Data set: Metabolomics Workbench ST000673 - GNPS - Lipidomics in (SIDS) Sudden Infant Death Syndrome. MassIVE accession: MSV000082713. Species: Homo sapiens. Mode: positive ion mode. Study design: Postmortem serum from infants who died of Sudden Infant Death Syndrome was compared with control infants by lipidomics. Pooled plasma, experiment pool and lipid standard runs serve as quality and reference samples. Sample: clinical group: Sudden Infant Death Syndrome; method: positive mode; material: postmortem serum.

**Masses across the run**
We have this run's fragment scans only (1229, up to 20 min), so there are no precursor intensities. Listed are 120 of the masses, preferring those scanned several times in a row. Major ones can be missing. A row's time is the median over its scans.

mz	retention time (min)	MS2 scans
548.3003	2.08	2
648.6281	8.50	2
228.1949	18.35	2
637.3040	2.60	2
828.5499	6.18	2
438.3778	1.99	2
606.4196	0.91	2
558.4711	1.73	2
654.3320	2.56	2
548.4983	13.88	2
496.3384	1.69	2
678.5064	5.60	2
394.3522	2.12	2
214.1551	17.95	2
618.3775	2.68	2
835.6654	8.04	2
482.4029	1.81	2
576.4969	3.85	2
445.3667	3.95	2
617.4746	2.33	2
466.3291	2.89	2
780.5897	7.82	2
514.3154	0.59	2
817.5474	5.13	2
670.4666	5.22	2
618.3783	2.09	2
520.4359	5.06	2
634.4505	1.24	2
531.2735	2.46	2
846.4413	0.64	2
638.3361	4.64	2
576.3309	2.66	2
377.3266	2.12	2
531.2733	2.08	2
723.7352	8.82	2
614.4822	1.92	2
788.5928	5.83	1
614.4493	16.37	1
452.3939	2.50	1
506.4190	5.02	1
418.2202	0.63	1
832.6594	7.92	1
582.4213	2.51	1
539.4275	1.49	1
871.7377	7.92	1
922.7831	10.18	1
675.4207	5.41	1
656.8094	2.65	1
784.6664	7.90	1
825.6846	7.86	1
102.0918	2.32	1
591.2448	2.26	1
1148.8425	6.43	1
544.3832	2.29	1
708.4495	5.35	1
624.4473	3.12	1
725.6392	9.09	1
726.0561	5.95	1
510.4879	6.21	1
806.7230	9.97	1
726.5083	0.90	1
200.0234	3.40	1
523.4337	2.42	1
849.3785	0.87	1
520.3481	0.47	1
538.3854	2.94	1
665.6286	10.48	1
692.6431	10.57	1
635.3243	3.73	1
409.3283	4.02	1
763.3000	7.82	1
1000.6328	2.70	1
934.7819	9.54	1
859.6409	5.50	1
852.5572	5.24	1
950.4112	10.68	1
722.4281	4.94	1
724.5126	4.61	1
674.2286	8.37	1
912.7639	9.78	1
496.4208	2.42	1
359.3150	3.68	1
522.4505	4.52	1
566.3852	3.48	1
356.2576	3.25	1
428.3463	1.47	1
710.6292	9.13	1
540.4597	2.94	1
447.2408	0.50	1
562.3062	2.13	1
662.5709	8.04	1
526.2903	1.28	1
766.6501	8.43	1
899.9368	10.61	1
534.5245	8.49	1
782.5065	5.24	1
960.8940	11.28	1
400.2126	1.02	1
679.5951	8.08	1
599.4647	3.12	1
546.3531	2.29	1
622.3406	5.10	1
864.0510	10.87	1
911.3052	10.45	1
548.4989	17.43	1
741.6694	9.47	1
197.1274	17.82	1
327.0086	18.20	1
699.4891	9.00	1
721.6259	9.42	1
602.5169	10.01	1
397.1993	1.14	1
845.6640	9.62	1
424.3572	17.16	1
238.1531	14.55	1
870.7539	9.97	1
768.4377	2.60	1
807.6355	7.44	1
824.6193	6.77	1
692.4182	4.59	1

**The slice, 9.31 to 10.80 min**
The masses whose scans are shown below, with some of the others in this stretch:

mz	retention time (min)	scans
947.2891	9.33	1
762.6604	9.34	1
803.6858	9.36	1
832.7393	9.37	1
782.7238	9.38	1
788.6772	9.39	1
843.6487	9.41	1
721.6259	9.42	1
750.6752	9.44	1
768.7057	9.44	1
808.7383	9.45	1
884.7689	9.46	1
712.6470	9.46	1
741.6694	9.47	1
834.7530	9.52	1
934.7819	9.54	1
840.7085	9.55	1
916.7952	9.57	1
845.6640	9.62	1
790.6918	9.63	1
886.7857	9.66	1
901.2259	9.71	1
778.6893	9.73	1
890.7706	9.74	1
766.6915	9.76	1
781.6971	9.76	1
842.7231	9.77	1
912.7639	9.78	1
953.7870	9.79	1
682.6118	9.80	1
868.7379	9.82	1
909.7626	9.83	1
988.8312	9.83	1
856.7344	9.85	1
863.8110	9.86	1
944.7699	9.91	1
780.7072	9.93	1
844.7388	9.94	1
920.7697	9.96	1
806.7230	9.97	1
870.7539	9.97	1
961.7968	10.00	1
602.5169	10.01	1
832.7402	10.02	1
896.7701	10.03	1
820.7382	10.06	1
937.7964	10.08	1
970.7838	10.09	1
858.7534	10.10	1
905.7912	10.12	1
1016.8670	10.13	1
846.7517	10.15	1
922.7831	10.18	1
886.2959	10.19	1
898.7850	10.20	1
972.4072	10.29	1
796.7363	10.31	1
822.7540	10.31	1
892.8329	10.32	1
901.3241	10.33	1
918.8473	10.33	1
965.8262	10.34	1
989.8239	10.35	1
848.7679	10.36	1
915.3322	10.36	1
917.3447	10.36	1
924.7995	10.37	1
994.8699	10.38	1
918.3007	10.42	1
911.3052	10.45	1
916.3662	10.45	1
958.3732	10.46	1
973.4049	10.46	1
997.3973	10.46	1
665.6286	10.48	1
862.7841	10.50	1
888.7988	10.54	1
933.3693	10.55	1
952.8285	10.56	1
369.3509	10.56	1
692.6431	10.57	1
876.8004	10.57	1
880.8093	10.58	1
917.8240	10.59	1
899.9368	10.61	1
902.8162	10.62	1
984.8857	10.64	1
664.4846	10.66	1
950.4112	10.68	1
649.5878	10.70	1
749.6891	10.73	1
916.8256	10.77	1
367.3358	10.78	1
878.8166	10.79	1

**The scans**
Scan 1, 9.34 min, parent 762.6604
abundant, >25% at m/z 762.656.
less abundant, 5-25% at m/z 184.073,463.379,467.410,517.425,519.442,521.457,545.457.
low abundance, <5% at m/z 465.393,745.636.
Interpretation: [M+NH4]+ of TG 44:3, C47H84O6 (rule-based lipid annotation). Only the total of carbons and double bonds is known.
Assigned peaks: 463.379 = C29H51O4+; 465.393 = C29H53O4+; 467.410 = C29H55O4+; 517.425 = C33H57O4+; 519.442 = C33H59O4+; 521.457 = C33H61O4+; 545.457 = C35H61O4+; 745.636 = C47H85O6+ (loss of NH3); 762.656 = C47H88NO6+ (precursor)

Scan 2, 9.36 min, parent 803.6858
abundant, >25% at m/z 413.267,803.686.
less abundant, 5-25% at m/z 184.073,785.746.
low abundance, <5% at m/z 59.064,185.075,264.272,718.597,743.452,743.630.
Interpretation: The ion is C49H91N2O6+. Another ion of the same compound would help confirm this. Estimated probability 0.95.
Assigned peaks: 718.597 = C44H80NO6+ (loss of C5H11N); 803.686 = C49H91N2O6+ (precursor)

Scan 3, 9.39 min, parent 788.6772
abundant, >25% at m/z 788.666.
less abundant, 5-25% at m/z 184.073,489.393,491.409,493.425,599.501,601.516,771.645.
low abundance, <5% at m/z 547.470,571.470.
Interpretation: triacylglycerol; TG 46:4; C49H86O6; [M+NH4]+.
Assigned peaks: 489.393 = C31H53O4+; 491.409 = C31H55O4+; 493.425 = C31H57O4+; 547.470 = C35H63O4+; 571.470 = C37H63O4+; 599.501 = C39H67O4+; 601.516 = C39H69O4+; 771.645 = C49H87O6+ (loss of NH3)

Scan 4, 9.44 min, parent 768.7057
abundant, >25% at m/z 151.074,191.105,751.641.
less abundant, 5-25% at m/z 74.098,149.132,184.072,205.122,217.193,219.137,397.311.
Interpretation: Formula: undetermined. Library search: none.

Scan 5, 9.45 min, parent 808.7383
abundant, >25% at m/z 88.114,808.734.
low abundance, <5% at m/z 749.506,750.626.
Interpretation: The ion is C50H98NO6+. This scan alone may not settle the call.

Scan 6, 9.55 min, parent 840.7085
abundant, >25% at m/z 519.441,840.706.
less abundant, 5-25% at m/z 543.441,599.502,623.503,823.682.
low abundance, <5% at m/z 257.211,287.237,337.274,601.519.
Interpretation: triacylglycerol; TG 50:6; C53H90O6; [M+NH4]+.
Assigned peaks: 257.211 = C15H29O3+; 287.237 = C20H31O+; 337.274 = C21H37O3+; 519.441 = C33H59O4+; 543.441 = C35H59O4+; 599.502 = C39H67O4+; 601.519 = C39H69O4+; 623.503 = C41H67O4+; 823.682 = C53H91O6+ (loss of NH3); 840.706 = C53H94NO6+ (precursor)

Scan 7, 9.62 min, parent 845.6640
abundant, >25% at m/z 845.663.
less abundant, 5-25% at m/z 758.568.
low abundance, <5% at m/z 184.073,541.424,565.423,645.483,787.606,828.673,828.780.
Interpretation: Comes out with scan 6, and together they fit one molecule, C53H90O6, as [M+NH4]+ there and [M+Na]+ here. That would make the ion C53H90NaO6+.

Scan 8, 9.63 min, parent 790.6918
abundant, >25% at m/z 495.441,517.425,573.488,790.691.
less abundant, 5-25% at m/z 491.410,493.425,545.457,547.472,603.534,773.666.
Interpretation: triacylglycerol; TG 46:3; C49H88O6; [M+NH4]+.
Assigned peaks: 491.410 = C31H55O4+; 493.425 = C31H57O4+; 495.441 = C31H59O4+; 517.425 = C33H57O4+; 545.457 = C35H61O4+; 547.472 = C35H63O4+; 573.488 = C37H65O4+; 603.534 = C39H71O4+; 773.666 = C49H89O6+ (loss of NH3); 790.691 = C49H92NO6+ (precursor)

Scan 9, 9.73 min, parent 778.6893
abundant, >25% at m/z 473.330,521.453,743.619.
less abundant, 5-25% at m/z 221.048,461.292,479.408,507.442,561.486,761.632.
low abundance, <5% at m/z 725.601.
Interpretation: [M+NH4]+ of TG 45:2, C48H88O6 (rule-based lipid annotation).
Assigned peaks: 479.408 = C30H55O4+; 507.442 = C32H59O4+; 521.453 = C33H61O4+; 561.486 = C36H65O4+

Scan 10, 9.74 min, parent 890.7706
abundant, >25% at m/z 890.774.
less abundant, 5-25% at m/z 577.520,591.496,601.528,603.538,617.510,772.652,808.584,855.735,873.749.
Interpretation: Mass differences fit NH3 to 873.749, H2O + NH3 to 855.735. Formula: undetermined. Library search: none.

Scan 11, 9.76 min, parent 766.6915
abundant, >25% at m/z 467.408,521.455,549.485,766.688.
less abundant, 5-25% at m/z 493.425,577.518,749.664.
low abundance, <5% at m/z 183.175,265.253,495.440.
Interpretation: triacylglycerol; TG 44:1; C47H88O6; [M+NH4]+. Sum composition; the individual chains are not resolved.
Assigned peaks: 265.253 = C18H33O+; 467.408 = C29H55O4+; 493.425 = C31H57O4+; 495.440 = C31H59O4+; 521.455 = C33H61O4+; 549.485 = C35H65O4+; 577.518 = C37H69O4+; 749.664 = C47H89O6+ (loss of NH3); 766.688 = C47H92NO6+ (precursor)

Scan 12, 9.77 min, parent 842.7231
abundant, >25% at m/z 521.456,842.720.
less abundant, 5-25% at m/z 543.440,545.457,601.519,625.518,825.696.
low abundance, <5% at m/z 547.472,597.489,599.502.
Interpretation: [M+NH4]+ of TG 50:5, C53H92O6 (rule-based lipid annotation).
Assigned peaks: 521.456 = C33H61O4+; 543.440 = C35H59O4+; 545.457 = C35H61O4+; 547.472 = C35H63O4+; 597.489 = C39H65O4+; 599.502 = C39H67O4+; 601.519 = C39H69O4+; 625.518 = C41H69O4+; 825.696 = C53H93O6+ (loss of NH3); 842.720 = C53H96NO6+ (precursor)

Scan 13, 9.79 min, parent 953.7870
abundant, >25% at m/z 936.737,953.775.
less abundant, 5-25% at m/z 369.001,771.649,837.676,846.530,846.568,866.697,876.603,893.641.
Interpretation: The ion is C59H105N2O7+. Another ion of the same compound would help confirm this.

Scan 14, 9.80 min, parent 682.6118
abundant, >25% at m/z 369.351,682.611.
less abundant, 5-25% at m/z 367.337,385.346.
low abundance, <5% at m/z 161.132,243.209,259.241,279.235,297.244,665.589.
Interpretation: Lipid CE 18:2;O (C45H76O3, [M+NH4]+); chains and positions are not fixed. Estimated probability 0.94.
Assigned peaks: 297.244 = C18H33O3+; 367.337 = C27H43+; 369.351 = C27H45+; 385.346 = C27H45O+; 682.611 = C45H80NO3+ (precursor)

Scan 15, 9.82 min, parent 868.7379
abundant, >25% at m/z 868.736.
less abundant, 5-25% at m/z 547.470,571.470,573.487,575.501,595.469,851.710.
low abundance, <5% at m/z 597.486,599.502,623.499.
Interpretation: [M+NH4]+ of TG 52:6, C55H94O6 (rule-based lipid annotation).
Assigned peaks: 547.470 = C35H63O4+; 571.470 = C37H63O4+; 573.487 = C37H65O4+; 575.501 = C37H67O4+; 595.469 = C39H63O4+; 597.486 = C39H65O4+; 599.502 = C39H67O4+; 851.710 = C55H95O6+ (loss of NH3); 868.736 = C55H98NO6+ (precursor)

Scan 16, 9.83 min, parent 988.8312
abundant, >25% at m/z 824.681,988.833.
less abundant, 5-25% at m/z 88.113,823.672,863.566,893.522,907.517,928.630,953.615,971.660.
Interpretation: Best ion formula, uncertain: C64H110NO6+.

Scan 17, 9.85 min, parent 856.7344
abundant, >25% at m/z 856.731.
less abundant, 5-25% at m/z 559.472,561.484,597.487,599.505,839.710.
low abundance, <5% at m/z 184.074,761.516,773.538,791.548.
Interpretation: [M+NH4]+ of TG 51:5, C54H94O6 (rule-based lipid annotation).
Assigned peaks: 559.472 = C36H63O4+; 561.484 = C36H65O4+; 597.487 = C39H65O4+; 599.505 = C39H67O4+; 839.710 = C54H95O6+ (loss of NH3); 856.731 = C54H98NO6+ (precursor)

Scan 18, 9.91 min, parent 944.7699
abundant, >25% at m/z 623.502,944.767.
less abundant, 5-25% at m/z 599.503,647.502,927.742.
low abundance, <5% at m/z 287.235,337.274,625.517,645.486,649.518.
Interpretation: triacylglycerol; TG 58:10; C61H98O6; [M+NH4]+.
Assigned peaks: 287.235 = C20H31O+; 337.274 = C21H37O3+; 599.503 = C39H67O4+; 623.502 = C41H67O4+; 625.517 = C41H69O4+; 645.486 = C43H65O4+; 647.502 = C43H67O4+; 649.518 = C43H69O4+; 927.742 = C61H99O6+ (loss of NH3); 944.767 = C61H102NO6+ (precursor)

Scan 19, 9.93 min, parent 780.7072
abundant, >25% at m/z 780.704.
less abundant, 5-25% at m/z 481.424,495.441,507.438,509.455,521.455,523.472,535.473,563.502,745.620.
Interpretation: Lipid: TG 45:1 (C48H90O6, [M+NH4]+).
Assigned peaks: 481.424 = C30H57O4+; 495.441 = C31H59O4+; 507.438 = C32H59O4+; 509.455 = C32H61O4+; 521.455 = C33H61O4+; 523.472 = C33H63O4+; 535.473 = C34H63O4+; 563.502 = C36H67O4+; 780.704 = C48H94NO6+ (precursor)

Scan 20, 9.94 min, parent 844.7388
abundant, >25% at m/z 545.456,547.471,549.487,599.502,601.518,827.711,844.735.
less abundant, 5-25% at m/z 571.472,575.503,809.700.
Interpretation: [M+NH4]+ of TG 50:4, C53H94O6 (rule-based lipid annotation).
Assigned peaks: 545.456 = C35H61O4+; 547.471 = C35H63O4+; 549.487 = C35H65O4+; 571.472 = C37H63O4+; 575.503 = C37H67O4+; 599.502 = C39H67O4+; 601.518 = C39H69O4+; 809.700 = C53H93O5+ (loss of H2O + NH3); 827.711 = C53H95O6+ (loss of NH3); 844.735 = C53H98NO6+ (precursor)

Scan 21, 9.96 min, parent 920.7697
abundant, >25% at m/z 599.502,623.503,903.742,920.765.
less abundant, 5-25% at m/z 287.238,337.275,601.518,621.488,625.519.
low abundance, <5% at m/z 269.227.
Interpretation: triacylglycerol; TG 56:8; C59H98O6; [M+NH4]+.
Assigned peaks: 269.227 = C20H29+; 287.238 = C20H31O+; 337.275 = C21H37O3+; 599.502 = C39H67O4+; 601.518 = C39H69O4+; 621.488 = C41H65O4+; 623.503 = C41H67O4+; 625.519 = C41H69O4+; 903.742 = C59H99O6+ (loss of NH3); 920.765 = C59H102NO6+ (precursor)

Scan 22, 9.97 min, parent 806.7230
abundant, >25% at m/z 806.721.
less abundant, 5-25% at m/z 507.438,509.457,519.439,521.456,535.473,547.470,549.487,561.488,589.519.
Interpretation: [M+NH4]+ of TG 47:2, C50H92O6 (rule-based lipid annotation).
Assigned peaks: 507.438 = C32H59O4+; 509.457 = C32H61O4+; 519.439 = C33H59O4+; 521.456 = C33H61O4+; 535.473 = C34H63O4+; 547.470 = C35H63O4+; 549.487 = C35H65O4+; 561.488 = C36H65O4+; 589.519 = C38H69O4+; 806.721 = C50H96NO6+ (precursor)

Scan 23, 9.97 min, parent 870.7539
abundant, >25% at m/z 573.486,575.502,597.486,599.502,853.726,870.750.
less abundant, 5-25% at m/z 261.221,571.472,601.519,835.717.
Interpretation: Level 3: TG 52:5 | C55H96O6 | [M+NH4]+.
Assigned peaks: 261.221 = C18H29O+; 571.472 = C37H63O4+; 573.486 = C37H65O4+; 575.502 = C37H67O4+; 597.486 = C39H65O4+; 599.502 = C39H67O4+; 601.519 = C39H69O4+; 835.717 = C55H95O5+ (loss of H2O + NH3); 853.726 = C55H97O6+ (loss of NH3); 870.750 = C55H100NO6+ (precursor)

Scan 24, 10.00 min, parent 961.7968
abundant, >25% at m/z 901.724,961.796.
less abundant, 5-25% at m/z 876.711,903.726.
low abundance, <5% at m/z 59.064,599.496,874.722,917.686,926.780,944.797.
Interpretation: The ion is C61H105N2O6+. Another ion of the same compound would help confirm this. Estimated probability 0.96.
Assigned peaks: 876.711 = C56H94NO6+ (loss of C5H11N); 901.724 = C59H97O6+ (loss of C2H8N2); 903.726 = C58H97NO6+•; 961.796 = C61H105N2O6+ (precursor)

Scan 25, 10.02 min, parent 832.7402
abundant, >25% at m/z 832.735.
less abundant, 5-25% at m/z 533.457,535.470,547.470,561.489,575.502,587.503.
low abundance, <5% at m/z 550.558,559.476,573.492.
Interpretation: The ion is C52H98NO6+. Estimated probability 0.99. Class: Glycerolipids.
Assigned peaks: 533.457 = C34H61O4+; 535.470 = C34H63O4+; 547.470 = C35H63O4+; 550.558 = C36H72NO2+; 559.476 = C36H63O4+; 561.489 = C36H65O4+; 573.492 = C37H65O4+; 575.502 = C37H67O4+; 587.503 = C38H67O4+; 832.735 = C52H98NO6+ (precursor)

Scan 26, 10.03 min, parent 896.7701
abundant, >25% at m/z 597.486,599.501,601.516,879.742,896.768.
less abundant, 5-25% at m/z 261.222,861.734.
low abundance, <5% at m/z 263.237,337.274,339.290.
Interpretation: Lipid: TG 54:6 (C57H98O6, [M+NH4]+).
Assigned peaks: 261.222 = C18H29O+; 263.237 = C18H31O+; 337.274 = C21H37O3+; 339.290 = C21H39O3+; 597.486 = C39H65O4+; 599.501 = C39H67O4+; 601.516 = C39H69O4+; 861.734 = C57H97O5+ (loss of H2O + NH3); 879.742 = C57H99O6+ (loss of NH3); 896.768 = C57H102NO6+ (precursor)

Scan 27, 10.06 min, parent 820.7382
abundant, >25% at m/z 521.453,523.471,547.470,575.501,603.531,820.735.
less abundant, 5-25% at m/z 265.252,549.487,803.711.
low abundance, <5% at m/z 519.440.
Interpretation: triacylglycerol; TG 48:2; C51H94O6; [M+NH4]+.
Assigned peaks: 265.252 = C18H33O+; 521.453 = C33H61O4+; 523.471 = C33H63O4+; 547.470 = C35H63O4+; 549.487 = C35H65O4+; 575.501 = C37H67O4+; 603.531 = C39H71O4+; 803.711 = C51H95O6+ (loss of NH3); 820.735 = C51H98NO6+ (precursor)

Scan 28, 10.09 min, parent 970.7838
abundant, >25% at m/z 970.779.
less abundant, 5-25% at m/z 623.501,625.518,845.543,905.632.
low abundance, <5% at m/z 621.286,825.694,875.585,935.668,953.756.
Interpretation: Lipid: TG 60:11 (C63H100O6, [M+NH4]+).
Assigned peaks: 623.501 = C41H67O4+; 625.518 = C41H69O4+; 953.756 = C63H101O6+ (loss of NH3); 970.779 = C63H104NO6+ (precursor)

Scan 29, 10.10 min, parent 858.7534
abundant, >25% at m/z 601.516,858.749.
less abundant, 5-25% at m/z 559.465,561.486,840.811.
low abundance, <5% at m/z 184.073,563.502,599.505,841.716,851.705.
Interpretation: Lipid: TG 51:4 (C54H96O6, [M+NH4]+).
Assigned peaks: 561.486 = C36H65O4+; 563.502 = C36H67O4+; 599.505 = C39H67O4+; 601.516 = C39H69O4+; 858.749 = C54H100NO6+ (precursor)

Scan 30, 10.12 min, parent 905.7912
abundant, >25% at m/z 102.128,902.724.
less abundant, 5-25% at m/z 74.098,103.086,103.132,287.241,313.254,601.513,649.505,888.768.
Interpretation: Small ions: 103.086 C4H11N2O+, 102.128 C6H16N+. Formula: undetermined. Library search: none.

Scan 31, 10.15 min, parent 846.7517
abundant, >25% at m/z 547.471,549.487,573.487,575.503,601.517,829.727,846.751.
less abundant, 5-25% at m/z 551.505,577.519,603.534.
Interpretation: triacylglycerol; TG 50:3; C53H96O6; [M+NH4]+.
Assigned peaks: 547.471 = C35H63O4+; 549.487 = C35H65O4+; 551.505 = C35H67O4+; 573.487 = C37H65O4+; 575.503 = C37H67O4+; 577.519 = C37H69O4+; 601.517 = C39H69O4+; 603.534 = C39H71O4+; 829.727 = C53H97O6+ (loss of NH3); 846.751 = C53H100NO6+ (precursor)

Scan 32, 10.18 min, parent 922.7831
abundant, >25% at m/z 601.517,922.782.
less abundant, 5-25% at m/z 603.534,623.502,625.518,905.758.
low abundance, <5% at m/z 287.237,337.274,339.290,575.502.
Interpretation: Lipid: TG 56:7 (C59H100O6, [M+NH4]+).
Assigned peaks: 287.237 = C20H31O+; 337.274 = C21H37O3+; 339.290 = C21H39O3+; 575.502 = C37H67O4+; 601.517 = C39H69O4+; 603.534 = C39H71O4+; 623.502 = C41H67O4+; 625.518 = C41H69O4+; 905.758 = C59H101O6+ (loss of NH3); 922.782 = C59H104NO6+ (precursor)

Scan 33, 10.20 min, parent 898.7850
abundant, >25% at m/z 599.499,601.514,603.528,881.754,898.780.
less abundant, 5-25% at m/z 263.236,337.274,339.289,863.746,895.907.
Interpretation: The ion is C57H104NO6+.

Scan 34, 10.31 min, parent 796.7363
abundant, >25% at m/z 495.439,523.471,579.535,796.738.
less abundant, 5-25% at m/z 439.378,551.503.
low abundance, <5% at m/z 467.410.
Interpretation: [M+NH4]+ of TG 46:0, C49H94O6 (rule-based lipid annotation).
Assigned peaks: 439.378 = C27H51O4+; 467.410 = C29H55O4+; 495.439 = C31H59O4+; 523.471 = C33H63O4+; 551.503 = C35H67O4+; 579.535 = C37H71O4+; 796.738 = C49H98NO6+ (precursor)

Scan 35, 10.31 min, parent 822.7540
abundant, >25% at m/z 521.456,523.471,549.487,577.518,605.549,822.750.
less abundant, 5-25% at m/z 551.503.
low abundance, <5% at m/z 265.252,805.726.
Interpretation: triacylglycerol; TG 48:1; C51H96O6; [M+NH4]+.
Assigned peaks: 521.456 = C33H61O4+; 523.471 = C33H63O4+; 549.487 = C35H65O4+; 551.503 = C35H67O4+; 577.518 = C37H69O4+; 605.549 = C39H73O4+; 822.750 = C51H100NO6+ (precursor)

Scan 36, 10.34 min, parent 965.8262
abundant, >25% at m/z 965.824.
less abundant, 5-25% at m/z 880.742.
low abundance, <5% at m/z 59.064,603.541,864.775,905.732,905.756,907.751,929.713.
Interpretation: Best ion formula, uncertain: C61H109N2O6+. Another ion of the same compound would help confirm this. Estimated probability 0.61.
Assigned peaks: 864.775 = C57H102NO4+; 880.742 = C56H98NO6+ (loss of C5H11N); 905.756 = C59H101O6+ (loss of C2H8N2); 965.824 = C61H109N2O6+ (precursor)

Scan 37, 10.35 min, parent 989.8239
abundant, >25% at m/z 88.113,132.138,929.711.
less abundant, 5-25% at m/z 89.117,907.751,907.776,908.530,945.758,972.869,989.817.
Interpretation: The ion is C63H109N2O6+. Another ion of the same compound would help confirm this.

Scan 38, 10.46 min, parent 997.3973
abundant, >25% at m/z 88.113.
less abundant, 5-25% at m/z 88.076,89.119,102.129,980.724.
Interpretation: Small ions: 102.129 C6H16N+, 88.076 C4H10NO+. Formula: undetermined. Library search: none.

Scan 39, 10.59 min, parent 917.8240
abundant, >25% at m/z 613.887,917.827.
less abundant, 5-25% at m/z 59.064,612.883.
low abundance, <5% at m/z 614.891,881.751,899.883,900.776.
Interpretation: Best ion formula, uncertain: C57H109N2O6+. Another ion of the same compound would help confirm this.

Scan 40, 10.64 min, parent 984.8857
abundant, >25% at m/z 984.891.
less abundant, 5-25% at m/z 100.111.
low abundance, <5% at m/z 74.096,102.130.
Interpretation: Best ion formula, uncertain: C63H118NO6+. This scan alone may not settle the call. Estimated probability 0.63.

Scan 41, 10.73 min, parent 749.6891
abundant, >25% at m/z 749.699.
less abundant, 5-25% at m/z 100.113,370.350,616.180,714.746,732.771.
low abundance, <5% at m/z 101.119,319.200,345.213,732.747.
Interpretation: Small ions: 100.113 C6H14N+. Formula: undetermined. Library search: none.

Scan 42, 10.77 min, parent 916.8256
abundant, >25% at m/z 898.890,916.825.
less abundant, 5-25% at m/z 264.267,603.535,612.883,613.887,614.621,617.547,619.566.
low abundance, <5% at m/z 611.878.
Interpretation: Formula: undetermined. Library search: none.

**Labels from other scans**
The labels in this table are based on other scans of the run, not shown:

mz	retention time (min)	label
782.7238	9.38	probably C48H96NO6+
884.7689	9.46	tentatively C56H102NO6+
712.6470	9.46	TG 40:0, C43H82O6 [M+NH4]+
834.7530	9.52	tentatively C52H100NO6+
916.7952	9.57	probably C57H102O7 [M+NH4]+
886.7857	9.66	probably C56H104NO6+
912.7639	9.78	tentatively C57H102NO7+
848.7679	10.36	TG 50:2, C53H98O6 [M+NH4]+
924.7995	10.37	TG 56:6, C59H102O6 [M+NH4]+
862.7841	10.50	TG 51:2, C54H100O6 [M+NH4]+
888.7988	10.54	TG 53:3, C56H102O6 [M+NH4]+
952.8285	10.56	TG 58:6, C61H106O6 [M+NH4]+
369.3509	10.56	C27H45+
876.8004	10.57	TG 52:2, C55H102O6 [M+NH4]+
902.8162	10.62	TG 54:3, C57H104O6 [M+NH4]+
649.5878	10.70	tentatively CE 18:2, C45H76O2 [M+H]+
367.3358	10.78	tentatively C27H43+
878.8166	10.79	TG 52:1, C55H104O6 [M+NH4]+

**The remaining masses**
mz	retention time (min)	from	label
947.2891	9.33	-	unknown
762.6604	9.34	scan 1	TG 44:3, C47H84O6 [M+NH4]+
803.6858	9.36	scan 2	probably C49H91N2O6+
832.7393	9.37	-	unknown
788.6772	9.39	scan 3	TG 46:4, C49H86O6 [M+NH4]+
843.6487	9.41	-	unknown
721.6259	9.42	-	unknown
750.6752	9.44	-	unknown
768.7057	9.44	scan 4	unknown
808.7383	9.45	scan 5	probably C50H98NO6+
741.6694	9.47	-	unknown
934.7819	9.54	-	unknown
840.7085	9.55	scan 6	TG 50:6, C53H90O6 [M+NH4]+
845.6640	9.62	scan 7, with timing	probably [M+Na]+ of the molecule that gives 840.7085 (TG 50:6)
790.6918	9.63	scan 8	TG 46:3, C49H88O6 [M+NH4]+
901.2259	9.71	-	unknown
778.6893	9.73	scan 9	TG 45:2, C48H88O6 [M+NH4]+
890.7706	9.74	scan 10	unknown
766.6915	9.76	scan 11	TG 44:1, C47H88O6 [M+NH4]+
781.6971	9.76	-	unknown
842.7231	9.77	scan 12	TG 50:5, C53H92O6 [M+NH4]+
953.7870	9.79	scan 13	probably C59H105N2O7+
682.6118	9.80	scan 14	CE 18:2;O, C45H76O3 [M+NH4]+
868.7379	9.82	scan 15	TG 52:6, C55H94O6 [M+NH4]+
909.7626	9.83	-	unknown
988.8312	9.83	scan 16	tentatively C64H110NO6+
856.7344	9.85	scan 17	TG 51:5, C54H94O6 [M+NH4]+
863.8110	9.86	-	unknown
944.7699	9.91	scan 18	TG 58:10, C61H98O6 [M+NH4]+
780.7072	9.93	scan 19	TG 45:1, C48H90O6 [M+NH4]+
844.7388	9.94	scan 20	TG 50:4, C53H94O6 [M+NH4]+
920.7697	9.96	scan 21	TG 56:8, C59H98O6 [M+NH4]+
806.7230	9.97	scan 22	TG 47:2, C50H92O6 [M+NH4]+
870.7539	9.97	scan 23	TG 52:5, C55H96O6 [M+NH4]+
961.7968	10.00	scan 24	probably C61H105N2O6+
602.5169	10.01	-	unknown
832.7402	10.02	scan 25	C52H98NO6+
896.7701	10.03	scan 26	TG 54:6, C57H98O6 [M+NH4]+
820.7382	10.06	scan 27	TG 48:2, C51H94O6 [M+NH4]+
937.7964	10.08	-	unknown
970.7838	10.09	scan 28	TG 60:11, C63H100O6 [M+NH4]+
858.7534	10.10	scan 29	TG 51:4, C54H96O6 [M+NH4]+
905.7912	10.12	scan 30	unknown
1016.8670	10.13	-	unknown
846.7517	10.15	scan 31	TG 50:3, C53H96O6 [M+NH4]+
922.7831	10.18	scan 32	TG 56:7, C59H100O6 [M+NH4]+
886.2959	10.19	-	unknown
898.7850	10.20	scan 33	probably C57H104NO6+
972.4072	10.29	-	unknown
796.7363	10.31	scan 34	TG 46:0, C49H94O6 [M+NH4]+
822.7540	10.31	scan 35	TG 48:1, C51H96O6 [M+NH4]+
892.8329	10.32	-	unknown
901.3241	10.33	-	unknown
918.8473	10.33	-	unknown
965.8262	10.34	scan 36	tentatively C61H109N2O6+
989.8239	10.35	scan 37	probably C63H109N2O6+
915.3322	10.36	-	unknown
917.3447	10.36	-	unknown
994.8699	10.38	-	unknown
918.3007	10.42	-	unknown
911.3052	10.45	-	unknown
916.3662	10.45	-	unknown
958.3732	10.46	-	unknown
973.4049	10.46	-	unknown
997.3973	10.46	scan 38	unknown
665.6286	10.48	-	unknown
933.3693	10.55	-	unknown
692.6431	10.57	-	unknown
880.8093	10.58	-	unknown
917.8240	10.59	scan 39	tentatively C57H109N2O6+
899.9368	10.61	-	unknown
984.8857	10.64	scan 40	tentatively C63H118NO6+
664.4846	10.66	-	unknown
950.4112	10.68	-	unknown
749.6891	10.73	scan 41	unknown
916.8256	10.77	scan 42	unknown

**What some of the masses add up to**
- At 9.55 min, 2 masses probably come from one molecule, TG 50:6 (C53H90O6): 840.7085 [M+NH4]+ and 845.6640 [M+Na]+.